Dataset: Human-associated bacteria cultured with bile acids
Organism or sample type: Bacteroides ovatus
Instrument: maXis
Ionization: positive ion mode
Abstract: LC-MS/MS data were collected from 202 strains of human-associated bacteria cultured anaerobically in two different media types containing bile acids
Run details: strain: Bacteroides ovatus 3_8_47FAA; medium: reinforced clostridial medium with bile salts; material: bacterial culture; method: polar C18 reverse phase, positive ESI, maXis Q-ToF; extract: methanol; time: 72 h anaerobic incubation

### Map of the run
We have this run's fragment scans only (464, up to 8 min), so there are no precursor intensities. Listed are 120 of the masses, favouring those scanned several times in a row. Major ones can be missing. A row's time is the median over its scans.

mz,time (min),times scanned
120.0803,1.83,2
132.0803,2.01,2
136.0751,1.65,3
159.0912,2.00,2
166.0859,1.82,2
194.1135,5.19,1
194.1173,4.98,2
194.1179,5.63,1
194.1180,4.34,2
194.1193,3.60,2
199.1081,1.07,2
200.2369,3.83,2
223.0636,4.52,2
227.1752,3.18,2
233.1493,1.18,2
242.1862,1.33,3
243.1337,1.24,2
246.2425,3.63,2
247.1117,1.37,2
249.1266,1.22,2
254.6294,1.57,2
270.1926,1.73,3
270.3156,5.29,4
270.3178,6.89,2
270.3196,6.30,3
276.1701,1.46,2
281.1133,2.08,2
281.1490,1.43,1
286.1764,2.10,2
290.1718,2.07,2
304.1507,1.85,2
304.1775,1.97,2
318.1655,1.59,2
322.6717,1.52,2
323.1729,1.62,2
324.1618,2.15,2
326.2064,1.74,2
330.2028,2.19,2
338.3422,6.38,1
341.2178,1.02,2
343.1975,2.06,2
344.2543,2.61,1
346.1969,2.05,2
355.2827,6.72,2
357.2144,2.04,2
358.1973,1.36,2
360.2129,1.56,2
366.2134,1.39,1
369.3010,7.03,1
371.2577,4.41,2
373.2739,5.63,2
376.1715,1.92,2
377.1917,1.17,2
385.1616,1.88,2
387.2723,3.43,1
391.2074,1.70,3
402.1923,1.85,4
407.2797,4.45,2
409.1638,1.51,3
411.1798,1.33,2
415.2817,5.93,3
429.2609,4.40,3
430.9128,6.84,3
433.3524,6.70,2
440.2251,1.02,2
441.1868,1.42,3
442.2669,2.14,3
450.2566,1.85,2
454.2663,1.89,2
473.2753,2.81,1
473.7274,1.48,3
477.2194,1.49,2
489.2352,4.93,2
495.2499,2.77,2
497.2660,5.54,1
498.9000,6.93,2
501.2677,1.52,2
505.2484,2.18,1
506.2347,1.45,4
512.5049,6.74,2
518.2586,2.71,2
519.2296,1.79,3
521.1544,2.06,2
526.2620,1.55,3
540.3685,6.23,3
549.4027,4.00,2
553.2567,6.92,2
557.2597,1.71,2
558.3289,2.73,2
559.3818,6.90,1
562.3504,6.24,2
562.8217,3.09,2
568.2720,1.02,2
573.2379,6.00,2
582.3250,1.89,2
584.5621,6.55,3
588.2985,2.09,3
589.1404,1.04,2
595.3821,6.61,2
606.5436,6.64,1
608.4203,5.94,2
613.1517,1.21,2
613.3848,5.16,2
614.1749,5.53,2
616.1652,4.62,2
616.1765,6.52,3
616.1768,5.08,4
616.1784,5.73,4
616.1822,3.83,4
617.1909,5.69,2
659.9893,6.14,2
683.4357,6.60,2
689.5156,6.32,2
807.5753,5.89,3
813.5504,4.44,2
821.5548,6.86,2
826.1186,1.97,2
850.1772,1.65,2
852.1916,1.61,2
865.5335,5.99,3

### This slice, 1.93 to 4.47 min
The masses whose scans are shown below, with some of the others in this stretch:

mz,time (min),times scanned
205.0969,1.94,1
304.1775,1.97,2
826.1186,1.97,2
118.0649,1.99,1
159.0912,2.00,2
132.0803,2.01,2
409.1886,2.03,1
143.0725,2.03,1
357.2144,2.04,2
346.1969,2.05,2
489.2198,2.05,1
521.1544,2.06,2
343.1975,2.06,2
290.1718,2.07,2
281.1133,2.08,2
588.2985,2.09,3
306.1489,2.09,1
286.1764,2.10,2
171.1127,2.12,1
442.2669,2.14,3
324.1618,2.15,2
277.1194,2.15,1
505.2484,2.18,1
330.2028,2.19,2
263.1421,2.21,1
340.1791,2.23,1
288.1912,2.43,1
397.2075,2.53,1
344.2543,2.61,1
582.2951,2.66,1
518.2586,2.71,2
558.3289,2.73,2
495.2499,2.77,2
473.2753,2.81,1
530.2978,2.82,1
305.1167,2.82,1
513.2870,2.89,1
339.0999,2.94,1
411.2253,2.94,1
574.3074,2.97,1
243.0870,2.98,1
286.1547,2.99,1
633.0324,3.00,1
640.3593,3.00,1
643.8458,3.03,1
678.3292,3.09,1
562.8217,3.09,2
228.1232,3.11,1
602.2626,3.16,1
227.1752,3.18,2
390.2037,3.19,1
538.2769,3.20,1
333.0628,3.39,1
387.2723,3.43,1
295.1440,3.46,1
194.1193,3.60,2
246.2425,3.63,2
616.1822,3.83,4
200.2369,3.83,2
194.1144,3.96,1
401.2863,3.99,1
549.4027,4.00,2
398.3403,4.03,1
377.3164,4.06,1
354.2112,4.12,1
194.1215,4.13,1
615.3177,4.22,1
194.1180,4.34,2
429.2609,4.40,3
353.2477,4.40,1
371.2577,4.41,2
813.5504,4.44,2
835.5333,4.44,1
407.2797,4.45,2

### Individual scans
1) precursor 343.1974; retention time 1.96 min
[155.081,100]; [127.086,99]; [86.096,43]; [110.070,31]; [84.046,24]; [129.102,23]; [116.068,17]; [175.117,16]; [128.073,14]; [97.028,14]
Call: C15H27N4O5+; most likely C15H26N4O5 as [M+H]+. No structure assigned.
Candidates for C15H26N4O5 [M+H]+, with the chance of each:
  CC(C)CC(NC(=O)CNC(=O)C1CCCN1C(=O)CN)C(=O)O (0.04)
  CC(C)CC1NC(=O)CNC(=O)C(CCN)NC(=O)C(C)OC1=O (in silico) (0.04)
  CC(C)CC1NC(=O)C(CCN)NC(=O)C(C)OC(=O)CNC1=O (in silico) (0.03)
  not listed (0.89)
Peak assignments:
  155.081 = C7H11N2O2+
  129.102 = C6H13N2O+
  127.086 = C6H11N2O+
  110.070 = C5H8N3+
  97.028 = C5H5O2+
  86.096 = C5H12N+

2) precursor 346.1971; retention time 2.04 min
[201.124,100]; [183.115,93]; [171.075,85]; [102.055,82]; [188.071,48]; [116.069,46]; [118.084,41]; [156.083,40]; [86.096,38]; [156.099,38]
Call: C15H28N3O6+; most likely C15H27N3O6 as [M+H]+. No structure assigned.
Peak assignments:
  201.124 = C9H17N2O3+
  188.071 = C11H10NO2+
  171.075 = C7H11N2O3+
  116.069 = C5H10NO2+
  102.055 = C4H8NO2+
  86.096 = C5H12N+

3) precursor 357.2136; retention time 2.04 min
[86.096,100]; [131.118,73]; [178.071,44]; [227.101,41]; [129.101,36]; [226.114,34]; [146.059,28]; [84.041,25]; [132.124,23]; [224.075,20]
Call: C16H29N4O5+; most likely C16H28N4O5 as [M+H]+. No structure assigned. Class: Carboxylic acids and derivatives. This scan alone may not settle the call.
Peak assignments:
  227.101 = C10H15N2O4+
  178.071 = C6H12NO5+
  131.118 = C6H15N2O+
  129.101 = C6H13N2O+
  86.096 = C5H12N+

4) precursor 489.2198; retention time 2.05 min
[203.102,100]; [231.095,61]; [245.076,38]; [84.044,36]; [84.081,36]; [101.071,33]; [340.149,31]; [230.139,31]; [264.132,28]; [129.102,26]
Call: Low-mass fragments fit 101.071 C4H9N2O+, 84.081 C5H10N+, 84.044 C4H6NO+. Candidate ion formulas, none certain: C23H34N2NaO8+ 0.09.

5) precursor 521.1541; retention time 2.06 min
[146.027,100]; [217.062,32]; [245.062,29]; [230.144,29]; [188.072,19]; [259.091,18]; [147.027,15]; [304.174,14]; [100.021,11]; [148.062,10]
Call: No annotation.

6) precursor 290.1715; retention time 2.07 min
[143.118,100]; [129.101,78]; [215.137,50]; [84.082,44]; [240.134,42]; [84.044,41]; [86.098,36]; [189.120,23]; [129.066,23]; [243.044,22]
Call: C12H24N3O5+; most likely C12H23N3O5 as [M+H]+. No structure assigned. This scan alone may not settle the call.
Candidates for C12H23N3O5 [M+H]+, with the chance of each:
  Thr-Gly-Ile, CCC(C)C(NC(=O)CNC(=O)C(N)C(C)O)C(=O)O (0.28)
  Ala-Ser-Ile, CCC(C)C(NC(=O)C(CO)NC(=O)C(C)N)C(=O)O (0.08)
  Ser-Ala-Ile, CCC(C)C(NC(=O)C(C)NC(=O)C(N)CO)C(=O)O (0.05)
  not listed (0.59)
Peak assignments:
  240.134 = C11H18N3O3+
  215.137 = C10H19N2O3+ (loss of C2H5NO2)
  143.118 = C7H15N2O+
  129.101 = C6H13N2O+
  129.066 = C5H9N2O2+
  84.082 = C5H10N+
  84.044 = C4H6NO+

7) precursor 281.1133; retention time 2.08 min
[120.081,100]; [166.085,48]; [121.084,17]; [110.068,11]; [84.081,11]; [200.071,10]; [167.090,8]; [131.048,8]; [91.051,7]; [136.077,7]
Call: Tentatively Asp-Phe, NC(CC(=O)O)C(=O)NC(Cc1ccccc1)C(=O)O or a related isomer (C13H16N2O5, [M+H]+).
Peak assignments:
  200.071 = C12H10NO2+
  166.085 = C9H12NO2+
  131.048 = C9H7O+
  120.081 = C8H10N+
  91.051 = C2H7N2O2+
  84.081 = C5H10N+

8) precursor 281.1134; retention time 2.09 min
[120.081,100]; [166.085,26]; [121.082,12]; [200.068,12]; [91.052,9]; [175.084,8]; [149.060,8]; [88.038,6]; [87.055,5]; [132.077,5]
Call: Tentative: Asp-Phe (C13H16N2O5, [M+H]+), NC(CC(=O)O)C(O)=NC(Cc1ccccc1)C(=O)O, or a close isomer. Class: Organic acids and derivatives / Carboxylic acids and derivatives.
Peak assignments:
  166.085 = C9H12NO2+
  149.060 = C9H9O2+
  120.081 = C8H10N+
  88.038 = C3H6NO2+

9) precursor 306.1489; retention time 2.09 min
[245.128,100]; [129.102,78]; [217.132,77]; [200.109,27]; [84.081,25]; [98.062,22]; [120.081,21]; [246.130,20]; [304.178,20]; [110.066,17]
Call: Ion formula probably C12H24N3O4S+. This scan alone may not settle the call.

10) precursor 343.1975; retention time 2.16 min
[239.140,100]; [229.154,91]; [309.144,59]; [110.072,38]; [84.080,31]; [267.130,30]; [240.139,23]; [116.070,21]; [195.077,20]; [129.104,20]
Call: C15H27N4O5+; most likely C15H26N4O5 as [M+H]+. No structure assigned.
Peak assignments:
  239.140 = C12H19N2O3+
  229.154 = C11H21N2O3+
  195.077 = C9H11N2O3+
  116.070 = C5H10NO2+
  110.072 = C5H8N3+
  84.080 = C5H10N+

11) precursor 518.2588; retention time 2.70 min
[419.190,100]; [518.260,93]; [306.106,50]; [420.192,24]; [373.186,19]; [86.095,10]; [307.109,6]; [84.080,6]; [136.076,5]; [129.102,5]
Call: C23H37N5NaO7+; most likely C23H37N5O7 as [M+Na]+. No structure assigned.
Peak assignments:
  518.260 = precursor
  136.076 = C8H10NO+
  129.102 = C6H13N2O+
  84.080 = C5H10N+

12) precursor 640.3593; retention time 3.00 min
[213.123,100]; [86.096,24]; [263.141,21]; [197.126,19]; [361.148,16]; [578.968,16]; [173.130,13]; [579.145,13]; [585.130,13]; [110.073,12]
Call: Low-mass fragments fit 86.096 C5H12N+.

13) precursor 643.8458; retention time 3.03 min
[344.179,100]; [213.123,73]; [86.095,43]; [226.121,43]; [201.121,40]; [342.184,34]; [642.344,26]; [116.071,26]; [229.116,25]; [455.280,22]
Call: Low-mass fragments fit 116.071 C5H10NO2+, 86.095 C5H12N+.

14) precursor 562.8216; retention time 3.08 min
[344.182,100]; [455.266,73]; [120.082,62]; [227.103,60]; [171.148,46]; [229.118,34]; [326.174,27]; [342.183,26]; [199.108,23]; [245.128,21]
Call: Low-mass fragments fit 120.082 C8H10N+.

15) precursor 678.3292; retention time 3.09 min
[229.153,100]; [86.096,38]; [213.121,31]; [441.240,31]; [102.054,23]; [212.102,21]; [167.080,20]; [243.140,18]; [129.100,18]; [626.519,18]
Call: Low-mass fragments fit 102.054 C4H8NO2+, 86.096 C5H12N+.

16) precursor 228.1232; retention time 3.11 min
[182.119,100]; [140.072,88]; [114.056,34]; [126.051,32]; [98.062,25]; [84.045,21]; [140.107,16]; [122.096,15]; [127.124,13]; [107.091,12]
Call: Ion formula C11H18NO4+; adduct and structure open. This scan alone may not settle the call.

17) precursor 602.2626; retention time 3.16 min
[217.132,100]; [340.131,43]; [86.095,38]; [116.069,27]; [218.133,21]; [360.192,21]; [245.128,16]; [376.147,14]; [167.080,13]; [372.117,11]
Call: C29H40N5O7S+; most likely C29H39N5O7S as [M+H]+. No structure assigned. This scan alone may not settle the call.
Candidates for C29H39N5O7S [M+H]+, with the chance of each:
  CSCCC(NC(=O)C1CCC(=O)N1)C(=O)N1CCCC1C(=O)NC(Cc1ccccc1)C(=O)N1CCCC1C(=O)O (in silico) (0.20)
  not listed (0.80)
Peak assignments:
  372.117 = C18H18N3O6+
  245.128 = C14H17N2O2+
  217.132 = C13H17N2O+

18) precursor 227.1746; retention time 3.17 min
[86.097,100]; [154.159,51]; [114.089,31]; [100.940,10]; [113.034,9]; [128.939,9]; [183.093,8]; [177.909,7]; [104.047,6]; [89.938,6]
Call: Ion formula C12H23N2O2+; adduct and structure open. Class: Carboxylic acids and derivatives.
Candidates for C12H22N2O2 [M+H]+, with the chance of each:
  Cyclo(L-leucyl-leucyl), CC(C)CC1NC(=O)C(CC(C)C)NC1=O (0.09)
  Cyclo-(Leu-Ile), CCC(C)C1N=C(O)C(CC(C)C)N=C1O (0.06)
  not listed (0.85)
Peak assignments:
  154.159 = C10H20N+ (loss of C2H3NO2)
  113.034 = C4H5N2O2+
  86.097 = C5H12N+

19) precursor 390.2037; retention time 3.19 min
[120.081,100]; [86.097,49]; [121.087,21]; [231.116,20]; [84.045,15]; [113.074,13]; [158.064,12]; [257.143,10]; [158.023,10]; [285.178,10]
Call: Ion formula probably C20H28N3O5+.
Candidates for C20H29N3O6 [M+H-H2O]+, with the chance of each:
  Glu-Phe-Leu, CC(C)CC(NC(=O)C(Cc1ccccc1)NC(=O)C(N)CCC(=O)O)C(=O)O (0.22)
  Phe-Leu-Glu, CC(C)CC(NC(=O)C(N)Cc1ccccc1)C(=O)NC(CCC(=O)O)C(=O)O (0.08)
  Glu-Phe-Ile, CCC(C)C(NC(=O)C(Cc1ccccc1)NC(=O)C(N)CCC(=O)O)C(=O)O (0.05)
  Leu-Phe-Glu, CC(C)CC(N)C(=O)NC(Cc1ccccc1)C(=O)NC(CCC(=O)O)C(=O)O (0.04)
  not listed (0.61)
Peak assignments:
  231.116 = C18H15+
  120.081 = C8H10N+
  86.097 = C5H12N+
  84.045 = C4H6NO+

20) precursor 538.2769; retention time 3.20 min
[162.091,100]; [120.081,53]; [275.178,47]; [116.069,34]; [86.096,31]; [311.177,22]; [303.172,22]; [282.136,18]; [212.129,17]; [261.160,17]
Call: C26H40N3O9+; most likely C26H39N3O9 as [M+H]+. No structure assigned. This scan alone may not settle the call.
Peak assignments:
  275.178 = C21H23+
  261.160 = C15H21N2O2+
  212.129 = C11H18NO3+
  162.091 = C10H12NO+
  120.081 = C8H10N+
  86.096 = C5H12N+

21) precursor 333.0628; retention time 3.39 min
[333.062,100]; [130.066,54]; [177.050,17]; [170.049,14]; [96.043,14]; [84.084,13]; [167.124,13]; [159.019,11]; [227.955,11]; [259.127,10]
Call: Tentatively Sulfadimethoxine, COc1cc(NS(=O)(=O)c2ccc(N)cc2)nc(OC)n1 (C12H14N4O4S, [M+Na]+). Class: Benzene and substituted derivatives. Another ion of the same compound would help confirm this.
Peak assignments:
  333.062 = precursor
  130.066 = C9H8N+
  96.043 = C5H6NO+

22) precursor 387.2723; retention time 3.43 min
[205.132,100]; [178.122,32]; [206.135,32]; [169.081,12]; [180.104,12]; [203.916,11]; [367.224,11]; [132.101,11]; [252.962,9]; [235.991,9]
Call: Ion formula probably C20H36N4NaO2+. This scan alone may not settle the call.
Peak assignments:
  178.122 = C11H16NO+
  132.101 = C6H14NO2+

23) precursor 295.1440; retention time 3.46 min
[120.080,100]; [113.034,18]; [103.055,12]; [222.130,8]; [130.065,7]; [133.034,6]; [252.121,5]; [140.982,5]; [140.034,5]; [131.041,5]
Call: C18H19N2O2+; most likely C18H18N2O2 as [M+H]+. No structure assigned.
Peak assignments:
  130.065 = C9H8N+
  120.080 = C8H10N+
  113.034 = C4H5N2O2+
  103.055 = C8H7+

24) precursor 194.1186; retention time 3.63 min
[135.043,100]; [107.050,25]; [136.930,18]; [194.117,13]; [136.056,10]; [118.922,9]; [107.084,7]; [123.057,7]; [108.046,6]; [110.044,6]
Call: Ion formula probably C11H16NO2+.
Peak assignments:
  194.117 = precursor
  135.043 = C8H7O2+ (loss of C3H9N)
  107.084 = C8H11+ (loss of C3H5NO2)
  107.050 = C7H7O+ (loss of C4H9NO)

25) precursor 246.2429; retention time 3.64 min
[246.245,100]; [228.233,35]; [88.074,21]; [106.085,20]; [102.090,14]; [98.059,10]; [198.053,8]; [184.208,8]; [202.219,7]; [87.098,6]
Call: Neutral losses: H2O to 228.233. Low-mass fragments fit 106.085 C4H12NO2+.

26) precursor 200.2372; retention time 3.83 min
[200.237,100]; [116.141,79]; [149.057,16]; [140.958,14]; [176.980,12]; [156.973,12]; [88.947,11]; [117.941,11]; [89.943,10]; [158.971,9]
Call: Ion formula probably C13H30N+. This scan alone may not settle the call. Much of the strong signal is not assigned to this ion.

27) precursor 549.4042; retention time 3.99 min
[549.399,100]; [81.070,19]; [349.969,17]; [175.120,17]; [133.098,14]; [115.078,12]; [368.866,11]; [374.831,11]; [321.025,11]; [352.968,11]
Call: Ion formula probably C30H53N4O5+. This scan alone may not settle the call.

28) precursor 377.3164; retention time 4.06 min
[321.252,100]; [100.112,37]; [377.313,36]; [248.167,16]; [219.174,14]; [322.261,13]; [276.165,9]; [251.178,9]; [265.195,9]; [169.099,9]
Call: Ion formula probably C23H41N2O2+. This scan alone may not settle the call.
Candidates for C23H40N2O2 [M+H]+, with the chance of each:
  CC(C)(C)c1cc(CCC(=O)NCCCCCCN)cc(C(C)(C)C)c1O (0.10)
  not listed (0.90)
Peak assignments:
  377.313 = precursor
  321.252 = C19H33N2O2+ (loss of C4H8)
  219.174 = C15H23O+
  100.112 = C6H14N+

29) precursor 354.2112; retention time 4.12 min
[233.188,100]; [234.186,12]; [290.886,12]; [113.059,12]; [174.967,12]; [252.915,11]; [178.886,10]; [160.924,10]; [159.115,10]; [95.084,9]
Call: Ion formula probably C19H32NO3S+. This scan alone may not settle the call.
Peak assignments:
  234.186 = C15H24NO+
  233.188 = C16H25O+
  159.115 = C12H15+
  113.059 = C6H9O2+
  95.084 = C7H11+

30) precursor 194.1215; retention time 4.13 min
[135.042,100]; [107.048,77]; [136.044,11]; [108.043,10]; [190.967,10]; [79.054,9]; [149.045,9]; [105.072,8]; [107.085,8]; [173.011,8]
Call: No annotation.

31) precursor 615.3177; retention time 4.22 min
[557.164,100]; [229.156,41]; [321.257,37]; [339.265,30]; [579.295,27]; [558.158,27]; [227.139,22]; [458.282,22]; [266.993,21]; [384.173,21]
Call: Ion formula probably C30H51N2O7S2+. This scan alone may not settle the call.
Candidates for C30H50N2O7S2 [M+H]+, with the chance of each:
  CC(CCC(=O)NC(CSSCC(N)C(=O)O)C(=O)O)C1CCC2C3CCC4CC(O)CCC4(C)C3CC(O)C12C (in silico) (0.14)
  not listed (0.86)
Peak assignments:
  579.295 = C30H47N2O5S2+ (loss of 2 H2O)
  229.156 = C16H21O+
  227.139 = C11H19N2O3+

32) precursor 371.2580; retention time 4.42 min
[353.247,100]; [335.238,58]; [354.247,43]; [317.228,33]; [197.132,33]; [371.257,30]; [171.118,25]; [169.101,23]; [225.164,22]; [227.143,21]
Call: Ion formula C24H35O3+; adduct and structure open. Class: Steroids and steroid derivatives. Possibly formed in the source.
Peak assignments:
  371.257 = precursor
  353.247 = C24H33O2+ (loss of H2O)
  335.238 = C24H31O+ (loss of 2 H2O)
  317.228 = C24H29+ (loss of 3 H2O)
  227.143 = C16H19O+
  225.164 = C17H21+
  197.132 = C15H17+
  169.101 = C13H13+

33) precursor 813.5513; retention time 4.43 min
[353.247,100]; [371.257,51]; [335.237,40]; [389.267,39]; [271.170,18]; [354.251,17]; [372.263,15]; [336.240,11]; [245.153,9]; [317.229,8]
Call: Ion formula C48H77O10+; adduct and structure open. Class: Steroids and steroid derivatives.
Peak assignments:
  389.267 = C24H37O4+
  371.257 = C24H35O3+
  353.247 = C24H33O2+
  335.237 = C24H31O+
  271.170 = C18H23O2+
  245.153 = C16H21O2+

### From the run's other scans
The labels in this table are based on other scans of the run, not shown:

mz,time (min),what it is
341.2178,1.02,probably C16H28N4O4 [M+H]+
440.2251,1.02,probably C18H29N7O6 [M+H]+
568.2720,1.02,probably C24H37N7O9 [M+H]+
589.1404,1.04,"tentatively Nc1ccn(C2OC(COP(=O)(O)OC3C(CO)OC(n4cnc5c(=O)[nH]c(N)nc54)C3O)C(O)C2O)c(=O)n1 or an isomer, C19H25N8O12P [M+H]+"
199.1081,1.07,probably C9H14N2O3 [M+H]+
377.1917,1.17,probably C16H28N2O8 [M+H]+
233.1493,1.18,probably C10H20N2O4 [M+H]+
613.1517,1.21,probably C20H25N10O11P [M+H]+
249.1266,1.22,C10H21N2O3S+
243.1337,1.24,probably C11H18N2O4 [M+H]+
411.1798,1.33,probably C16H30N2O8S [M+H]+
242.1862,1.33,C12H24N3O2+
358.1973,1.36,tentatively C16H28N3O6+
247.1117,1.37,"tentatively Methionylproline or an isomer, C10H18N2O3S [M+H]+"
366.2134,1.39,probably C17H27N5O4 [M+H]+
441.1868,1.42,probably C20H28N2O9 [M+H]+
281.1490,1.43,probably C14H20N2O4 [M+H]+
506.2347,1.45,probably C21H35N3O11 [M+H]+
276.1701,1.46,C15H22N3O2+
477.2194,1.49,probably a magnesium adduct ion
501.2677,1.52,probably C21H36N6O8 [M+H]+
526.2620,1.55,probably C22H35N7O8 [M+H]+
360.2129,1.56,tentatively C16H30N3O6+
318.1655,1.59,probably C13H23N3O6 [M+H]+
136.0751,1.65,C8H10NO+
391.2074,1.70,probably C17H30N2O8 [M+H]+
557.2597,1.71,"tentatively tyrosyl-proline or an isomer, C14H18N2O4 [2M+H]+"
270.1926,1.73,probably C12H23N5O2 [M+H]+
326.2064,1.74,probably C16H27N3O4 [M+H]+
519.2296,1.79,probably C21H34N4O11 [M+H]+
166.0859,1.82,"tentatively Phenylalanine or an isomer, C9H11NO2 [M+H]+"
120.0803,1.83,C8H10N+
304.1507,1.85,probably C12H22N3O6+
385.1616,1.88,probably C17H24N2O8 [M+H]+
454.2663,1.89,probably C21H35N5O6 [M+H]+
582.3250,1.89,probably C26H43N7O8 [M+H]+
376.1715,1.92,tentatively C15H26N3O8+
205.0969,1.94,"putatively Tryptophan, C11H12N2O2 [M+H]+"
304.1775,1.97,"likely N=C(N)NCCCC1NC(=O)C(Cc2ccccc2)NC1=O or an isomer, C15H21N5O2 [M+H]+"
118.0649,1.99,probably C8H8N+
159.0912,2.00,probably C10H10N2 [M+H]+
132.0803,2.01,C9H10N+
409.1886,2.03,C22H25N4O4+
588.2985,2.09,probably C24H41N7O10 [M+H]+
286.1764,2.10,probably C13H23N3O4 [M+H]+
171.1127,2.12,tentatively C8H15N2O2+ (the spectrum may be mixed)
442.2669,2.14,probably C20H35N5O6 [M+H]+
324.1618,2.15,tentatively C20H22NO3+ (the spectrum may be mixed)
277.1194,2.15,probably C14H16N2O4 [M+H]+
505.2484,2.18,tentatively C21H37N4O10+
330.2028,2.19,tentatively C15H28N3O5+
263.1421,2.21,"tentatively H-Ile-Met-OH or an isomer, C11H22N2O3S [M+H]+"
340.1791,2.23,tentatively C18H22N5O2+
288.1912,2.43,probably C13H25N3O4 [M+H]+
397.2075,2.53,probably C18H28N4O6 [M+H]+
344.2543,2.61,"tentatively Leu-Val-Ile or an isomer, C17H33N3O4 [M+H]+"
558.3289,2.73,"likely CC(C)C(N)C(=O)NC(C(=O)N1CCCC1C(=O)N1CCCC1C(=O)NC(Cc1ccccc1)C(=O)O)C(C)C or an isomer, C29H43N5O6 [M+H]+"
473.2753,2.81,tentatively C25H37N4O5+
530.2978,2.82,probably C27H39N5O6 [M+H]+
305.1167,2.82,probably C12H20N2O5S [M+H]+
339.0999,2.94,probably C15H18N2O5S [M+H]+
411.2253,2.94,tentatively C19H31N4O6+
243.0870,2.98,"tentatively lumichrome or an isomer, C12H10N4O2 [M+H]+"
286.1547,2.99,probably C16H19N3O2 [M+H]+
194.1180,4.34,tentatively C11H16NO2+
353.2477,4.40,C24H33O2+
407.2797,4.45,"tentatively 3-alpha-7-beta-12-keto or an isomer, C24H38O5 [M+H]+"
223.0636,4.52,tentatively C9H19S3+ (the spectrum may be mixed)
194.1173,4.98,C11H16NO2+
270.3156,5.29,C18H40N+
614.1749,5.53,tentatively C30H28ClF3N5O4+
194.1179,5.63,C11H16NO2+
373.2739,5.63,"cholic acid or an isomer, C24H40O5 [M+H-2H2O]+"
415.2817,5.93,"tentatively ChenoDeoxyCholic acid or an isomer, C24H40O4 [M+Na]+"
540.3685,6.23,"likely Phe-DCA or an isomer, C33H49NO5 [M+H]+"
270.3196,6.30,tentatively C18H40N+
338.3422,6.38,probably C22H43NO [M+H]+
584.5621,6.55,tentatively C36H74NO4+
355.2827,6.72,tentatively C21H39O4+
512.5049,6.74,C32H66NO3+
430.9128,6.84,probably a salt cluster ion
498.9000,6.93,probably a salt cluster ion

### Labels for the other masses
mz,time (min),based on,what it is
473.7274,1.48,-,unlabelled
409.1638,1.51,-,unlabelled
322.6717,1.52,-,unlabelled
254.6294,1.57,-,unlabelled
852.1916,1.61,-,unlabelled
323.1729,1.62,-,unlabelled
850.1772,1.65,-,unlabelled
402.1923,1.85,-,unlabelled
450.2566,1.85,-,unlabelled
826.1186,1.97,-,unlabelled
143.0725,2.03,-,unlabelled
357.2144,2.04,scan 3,probably C16H28N4O5 [M+H]+
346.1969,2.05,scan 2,probably C15H27N3O6 [M+H]+
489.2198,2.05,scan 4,unlabelled
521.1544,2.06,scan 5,unlabelled
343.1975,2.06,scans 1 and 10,probably C15H26N4O5 [M+H]+
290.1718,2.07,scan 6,probably C12H23N3O5 [M+H]+
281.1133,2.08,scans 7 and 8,"tentatively Asp-Phe or an isomer, C13H16N2O5 [M+H]+"
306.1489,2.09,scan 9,tentatively C12H24N3O4S+
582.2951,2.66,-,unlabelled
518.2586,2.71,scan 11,probably C23H37N5O7 [M+Na]+
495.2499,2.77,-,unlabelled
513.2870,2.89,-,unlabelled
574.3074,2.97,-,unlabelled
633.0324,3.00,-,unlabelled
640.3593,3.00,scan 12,unlabelled
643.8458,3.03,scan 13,unlabelled
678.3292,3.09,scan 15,unlabelled
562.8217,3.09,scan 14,unlabelled
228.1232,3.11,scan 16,probably C11H18NO4+
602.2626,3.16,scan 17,probably C29H39N5O7S [M+H]+
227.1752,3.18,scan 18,C12H23N2O2+
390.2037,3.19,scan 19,tentatively C20H28N3O5+
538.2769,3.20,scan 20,probably C26H39N3O9 [M+H]+
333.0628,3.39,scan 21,"tentatively Sulfadimethoxine, C12H14N4O4S [M+Na]+, often an added standard"
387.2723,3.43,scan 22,tentatively C20H36N4NaO2+
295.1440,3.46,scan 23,probably C18H18N2O2 [M+H]+
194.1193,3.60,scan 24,tentatively C11H16NO2+
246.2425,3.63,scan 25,unlabelled
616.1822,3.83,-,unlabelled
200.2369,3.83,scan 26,tentatively C13H30N+ (the spectrum may be mixed)
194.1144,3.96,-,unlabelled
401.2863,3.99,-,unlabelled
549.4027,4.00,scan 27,tentatively C30H53N4O5+
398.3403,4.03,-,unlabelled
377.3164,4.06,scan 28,tentatively C23H41N2O2+
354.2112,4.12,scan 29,tentatively C19H32NO3S+
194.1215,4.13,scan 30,unlabelled
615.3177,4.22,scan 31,tentatively C30H51N2O7S2+
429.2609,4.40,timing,probably [M+Na]+ of the molecule that gives 407.2797 (tentatively 3-alpha-7-beta-12-keto or an isomer)
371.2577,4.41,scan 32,C24H35O3+
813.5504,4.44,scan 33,C48H77O10+
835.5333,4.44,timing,probably [2M+Na]+ of the molecule that gives 407.2797 (tentatively 3-alpha-7-beta-12-keto or an isomer)
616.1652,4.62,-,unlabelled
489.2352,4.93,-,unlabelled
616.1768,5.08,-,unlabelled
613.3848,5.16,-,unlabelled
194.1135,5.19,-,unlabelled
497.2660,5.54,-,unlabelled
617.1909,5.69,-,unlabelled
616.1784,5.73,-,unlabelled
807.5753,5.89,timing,probably [2M+Na]+ of the molecule that gives 415.2817 (tentatively ChenoDeoxyCholic acid or an isomer)
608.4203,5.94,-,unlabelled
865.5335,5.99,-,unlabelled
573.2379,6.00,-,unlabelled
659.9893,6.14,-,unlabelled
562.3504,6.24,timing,probably [M+Na]+ of the molecule that gives 540.3685 (likely Phe-DCA or an isomer)
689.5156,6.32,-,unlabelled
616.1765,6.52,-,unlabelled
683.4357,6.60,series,"likely an ethoxylated polymer, in a series 44.026 Da apart in neutral mass"
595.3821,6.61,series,"likely an ethoxylated polymer, in a series 44.026 Da apart in neutral mass"
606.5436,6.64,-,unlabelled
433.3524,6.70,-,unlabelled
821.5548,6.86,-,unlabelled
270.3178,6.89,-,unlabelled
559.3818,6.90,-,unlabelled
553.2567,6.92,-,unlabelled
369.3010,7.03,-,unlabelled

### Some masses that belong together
- At 4.45 min, 3 masses probably come from one molecule, tentatively 3-alpha-7-beta-12-keto or an isomer (C24H38O5): 407.2797 [M+H]+, 429.2609 [M+Na]+ and 835.5333 [2M+Na]+.
- At 5.93 min, 2 masses probably come from one molecule, tentatively ChenoDeoxyCholic acid or an isomer (C24H40O4): 415.2817 [M+Na]+ and 807.5753 [2M+Na]+.
- At 6.23 min, 2 masses probably come from one molecule, likely Phe-DCA or an isomer (C33H49NO5): 540.3685 [M+H]+ and 562.3504 [M+Na]+.